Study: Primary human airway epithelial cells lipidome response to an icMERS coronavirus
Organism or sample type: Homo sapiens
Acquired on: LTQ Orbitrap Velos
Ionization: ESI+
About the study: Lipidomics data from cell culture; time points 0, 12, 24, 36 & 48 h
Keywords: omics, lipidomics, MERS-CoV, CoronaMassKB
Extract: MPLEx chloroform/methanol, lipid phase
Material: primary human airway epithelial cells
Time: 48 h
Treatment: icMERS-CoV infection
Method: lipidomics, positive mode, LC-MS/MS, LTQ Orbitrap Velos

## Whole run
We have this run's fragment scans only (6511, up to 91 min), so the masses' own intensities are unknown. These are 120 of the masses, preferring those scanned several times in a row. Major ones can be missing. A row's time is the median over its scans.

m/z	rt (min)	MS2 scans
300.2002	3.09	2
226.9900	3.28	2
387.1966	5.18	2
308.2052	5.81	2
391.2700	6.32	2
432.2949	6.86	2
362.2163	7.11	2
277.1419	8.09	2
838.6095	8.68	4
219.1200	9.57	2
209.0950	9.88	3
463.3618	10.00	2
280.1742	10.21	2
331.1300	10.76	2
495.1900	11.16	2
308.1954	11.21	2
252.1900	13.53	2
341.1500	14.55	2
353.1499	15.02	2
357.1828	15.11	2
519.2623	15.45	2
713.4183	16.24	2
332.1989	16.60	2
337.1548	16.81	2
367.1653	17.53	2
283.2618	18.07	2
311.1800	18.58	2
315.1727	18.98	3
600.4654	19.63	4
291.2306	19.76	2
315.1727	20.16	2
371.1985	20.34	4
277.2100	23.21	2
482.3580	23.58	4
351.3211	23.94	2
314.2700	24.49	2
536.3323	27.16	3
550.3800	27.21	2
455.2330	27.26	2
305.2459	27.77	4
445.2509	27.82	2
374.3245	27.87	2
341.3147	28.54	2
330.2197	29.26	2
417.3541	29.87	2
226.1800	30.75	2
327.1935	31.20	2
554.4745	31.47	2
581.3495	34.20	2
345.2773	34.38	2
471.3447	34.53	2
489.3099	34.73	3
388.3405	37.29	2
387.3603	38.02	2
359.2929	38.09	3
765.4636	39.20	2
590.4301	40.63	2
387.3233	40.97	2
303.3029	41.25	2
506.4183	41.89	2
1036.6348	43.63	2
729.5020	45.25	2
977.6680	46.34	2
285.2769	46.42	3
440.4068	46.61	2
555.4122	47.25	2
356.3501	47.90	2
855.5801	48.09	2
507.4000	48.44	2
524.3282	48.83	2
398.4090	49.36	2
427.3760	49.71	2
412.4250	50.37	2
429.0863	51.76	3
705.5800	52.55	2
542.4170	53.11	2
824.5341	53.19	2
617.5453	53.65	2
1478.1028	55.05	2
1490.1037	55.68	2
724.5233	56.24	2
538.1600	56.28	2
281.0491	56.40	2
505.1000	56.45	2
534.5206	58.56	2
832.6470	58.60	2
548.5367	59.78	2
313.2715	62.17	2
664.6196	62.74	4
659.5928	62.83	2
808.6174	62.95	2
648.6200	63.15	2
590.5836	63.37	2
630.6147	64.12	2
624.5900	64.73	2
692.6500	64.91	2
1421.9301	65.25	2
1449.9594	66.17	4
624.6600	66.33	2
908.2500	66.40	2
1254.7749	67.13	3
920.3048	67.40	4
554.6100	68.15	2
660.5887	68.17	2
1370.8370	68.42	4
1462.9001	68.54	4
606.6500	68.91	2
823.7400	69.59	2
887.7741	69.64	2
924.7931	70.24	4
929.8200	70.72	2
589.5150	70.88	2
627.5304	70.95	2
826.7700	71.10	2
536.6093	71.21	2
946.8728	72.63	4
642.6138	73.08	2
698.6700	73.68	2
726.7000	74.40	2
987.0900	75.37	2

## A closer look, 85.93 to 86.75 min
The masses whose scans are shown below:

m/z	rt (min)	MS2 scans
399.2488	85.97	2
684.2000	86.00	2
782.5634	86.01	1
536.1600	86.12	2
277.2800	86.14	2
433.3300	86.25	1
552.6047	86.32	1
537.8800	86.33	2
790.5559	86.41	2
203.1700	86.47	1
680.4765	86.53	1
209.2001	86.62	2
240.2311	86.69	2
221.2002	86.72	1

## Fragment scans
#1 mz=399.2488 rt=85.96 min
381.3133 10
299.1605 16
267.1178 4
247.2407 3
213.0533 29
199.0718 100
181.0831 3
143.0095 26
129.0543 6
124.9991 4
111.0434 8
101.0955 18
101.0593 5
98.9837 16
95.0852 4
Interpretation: [M+H]+ of C18H39O7P; probably Tri(butoxyethyl)phosphate, CCCCOCCOP(=O)(OCCOCCCC)OCCOCCCC or a near isomer. Confidence 0.88.
Peak formulas, by exact mass:
299.1605: C12H28O6P+ (C6H12O lost)
199.0718: C6H16O5P+
143.0095: C2H8O5P+
129.0543: C6H9O3+
111.0434: C6H7O2+
101.0955: C6H13O+
101.0593: C5H9O2+
98.9837: H4O4P+
Possible structures for C18H39O7P [M+H]+ (probability):
Tri(butoxyethyl)phosphate, CCCCOCCOP(=O)(OCCOCCCC)OCCOCCCC, p=0.44
something else, p=0.56

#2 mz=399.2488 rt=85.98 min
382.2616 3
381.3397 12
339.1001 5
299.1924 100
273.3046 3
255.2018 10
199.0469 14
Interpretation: The ion is C18H40O7P+. This scan alone may not settle the call. Much of the strong signal is not assigned to this ion.

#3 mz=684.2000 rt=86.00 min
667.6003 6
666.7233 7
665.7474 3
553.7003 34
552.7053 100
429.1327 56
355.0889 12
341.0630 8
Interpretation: Likely siloxane background ion. This scan alone may not settle the call. Confidence 0.93.

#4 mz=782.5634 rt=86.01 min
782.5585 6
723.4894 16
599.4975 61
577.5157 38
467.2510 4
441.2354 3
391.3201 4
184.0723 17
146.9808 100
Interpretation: [M+Na]+ of PC 34:1, C42H82NO8P. Confidence 0.97.
Peak formulas, by exact mass:
782.5585: C42H82NNaO8P+ precursor
723.4894: C39H73NaO8P+ (C3H9N lost)
467.2510: C23H41NaO6P+
146.9808: C2H5NaO4P+

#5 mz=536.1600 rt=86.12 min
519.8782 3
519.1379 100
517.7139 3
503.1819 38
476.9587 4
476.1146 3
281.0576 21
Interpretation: Likely siloxane background ion. This scan alone may not settle the call. Confidence 0.93.

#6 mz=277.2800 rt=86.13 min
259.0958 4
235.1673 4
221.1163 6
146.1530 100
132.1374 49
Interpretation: Unassigned.

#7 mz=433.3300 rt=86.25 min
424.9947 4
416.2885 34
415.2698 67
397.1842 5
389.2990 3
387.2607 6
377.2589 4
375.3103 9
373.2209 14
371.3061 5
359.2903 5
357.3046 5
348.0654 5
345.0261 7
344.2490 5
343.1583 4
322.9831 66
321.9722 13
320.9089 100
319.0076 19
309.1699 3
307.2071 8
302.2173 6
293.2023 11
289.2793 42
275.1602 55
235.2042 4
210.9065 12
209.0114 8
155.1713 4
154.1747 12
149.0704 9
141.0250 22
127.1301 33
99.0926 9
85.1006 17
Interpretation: Ion formula probably C27H45O4+. This scan alone may not settle the call. Much of the strong signal is not assigned to this ion.

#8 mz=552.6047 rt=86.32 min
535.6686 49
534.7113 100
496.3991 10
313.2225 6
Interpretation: Ion formula probably C37H78NO+.

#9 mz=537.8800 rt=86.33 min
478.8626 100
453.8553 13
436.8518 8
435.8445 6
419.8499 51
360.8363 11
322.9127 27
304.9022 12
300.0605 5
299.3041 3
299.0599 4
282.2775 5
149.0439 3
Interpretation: Likely inorganic or metal-containing ion. Confidence 0.80.

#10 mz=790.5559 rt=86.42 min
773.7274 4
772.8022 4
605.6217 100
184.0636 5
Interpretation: The ion is C42H81NO10P+. This scan alone may not settle the call. Confidence 0.92.
Peak formulas, by exact mass:
605.6217: C41H81O2+ (CNO8P lost)

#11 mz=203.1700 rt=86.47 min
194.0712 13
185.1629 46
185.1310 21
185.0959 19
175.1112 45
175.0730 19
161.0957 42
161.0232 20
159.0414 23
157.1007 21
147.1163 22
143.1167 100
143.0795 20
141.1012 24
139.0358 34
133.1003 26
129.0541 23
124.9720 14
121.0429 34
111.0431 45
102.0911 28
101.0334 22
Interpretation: Unknown.

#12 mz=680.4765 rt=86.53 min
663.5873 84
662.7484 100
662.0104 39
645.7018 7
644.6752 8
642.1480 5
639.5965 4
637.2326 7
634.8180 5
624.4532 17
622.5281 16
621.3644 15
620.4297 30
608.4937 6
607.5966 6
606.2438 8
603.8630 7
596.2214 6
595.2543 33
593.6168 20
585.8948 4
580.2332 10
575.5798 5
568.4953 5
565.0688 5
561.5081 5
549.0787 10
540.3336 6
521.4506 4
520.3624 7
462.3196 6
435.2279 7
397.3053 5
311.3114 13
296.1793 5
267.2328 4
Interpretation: Ion formula probably C42H67NO4P+. This ion alone may not settle the call. Much of the strong signal is not assigned to this ion.

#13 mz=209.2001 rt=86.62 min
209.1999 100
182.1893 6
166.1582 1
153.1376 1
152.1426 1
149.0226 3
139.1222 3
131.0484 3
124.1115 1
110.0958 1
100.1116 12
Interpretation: Likely formula C13H24N2 ([M+H]+, ion C13H25N2+). Confidence 0.80.
Peak formulas, by exact mass:
209.1999: C13H25N2+ precursor
182.1893: C12H24N+ (HCN lost)
166.1582: C11H20N+ (C2H5N lost)
153.1376: C9H17N2+ (C4H8 lost)
152.1426: C10H18N+ (C3H7N lost)
139.1222: C8H15N2+ (C5H10 lost)
124.1115: C8H14N+ (C5H11N lost)
110.0958: C7H12N+ (C6H13N lost)
100.1116: C6H14N+ (C7H11N lost)

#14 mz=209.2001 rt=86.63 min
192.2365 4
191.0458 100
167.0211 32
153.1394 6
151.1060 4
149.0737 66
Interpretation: The ion is C13H25N2+. This scan alone may not settle the call. Much of the strong signal is not assigned to this ion.

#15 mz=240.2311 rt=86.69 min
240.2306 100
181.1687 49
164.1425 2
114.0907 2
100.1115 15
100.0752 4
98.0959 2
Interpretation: Ion formula probably C15H30NO+.

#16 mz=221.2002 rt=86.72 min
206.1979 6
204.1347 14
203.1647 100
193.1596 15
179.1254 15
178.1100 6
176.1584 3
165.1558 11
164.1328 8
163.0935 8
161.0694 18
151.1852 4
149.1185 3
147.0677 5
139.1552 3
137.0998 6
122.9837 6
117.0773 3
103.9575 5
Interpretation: Ion formula probably C14H25N2+. Confidence 0.57.
Peak formulas, by exact mass:
203.1647: C14H21N+•

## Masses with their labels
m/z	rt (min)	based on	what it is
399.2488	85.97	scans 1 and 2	likely Tri(butoxyethyl)phosphate or an isomer, C18H39O7P [M+H]+, usually a lab contaminant
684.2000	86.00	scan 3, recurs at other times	probably a siloxane background ion (perhaps background, or a peak's tail)
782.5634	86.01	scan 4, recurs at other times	PC 34:1, C42H82NO8P [M+Na]+ (perhaps background, or a peak's tail)
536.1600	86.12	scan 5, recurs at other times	probably a siloxane background ion (perhaps background, or a peak's tail)
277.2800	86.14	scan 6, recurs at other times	unassigned (perhaps background, or a peak's tail)
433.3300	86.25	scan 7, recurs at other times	tentatively C27H45O4+ (the spectrum may be mixed) (perhaps background, or a peak's tail)
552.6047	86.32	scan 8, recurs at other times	tentatively C37H78NO+ (perhaps background, or a peak's tail)
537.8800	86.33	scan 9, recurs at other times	probably an inorganic or metal-containing ion (perhaps background, or a peak's tail)
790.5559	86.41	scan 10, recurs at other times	probably C42H81NO10P+ (perhaps background, or a peak's tail)
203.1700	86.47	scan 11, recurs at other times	unassigned (perhaps background, or a peak's tail)
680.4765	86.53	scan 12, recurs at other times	tentatively C42H67NO4P+ (the spectrum may be mixed) (perhaps background, or a peak's tail)
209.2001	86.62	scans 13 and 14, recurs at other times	probably C13H24N2 [M+H]+ (perhaps background, or a peak's tail)
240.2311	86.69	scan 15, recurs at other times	tentatively C15H30NO+ (perhaps background, or a peak's tail)
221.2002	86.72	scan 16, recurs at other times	tentatively C14H25N2+ (perhaps background, or a peak's tail)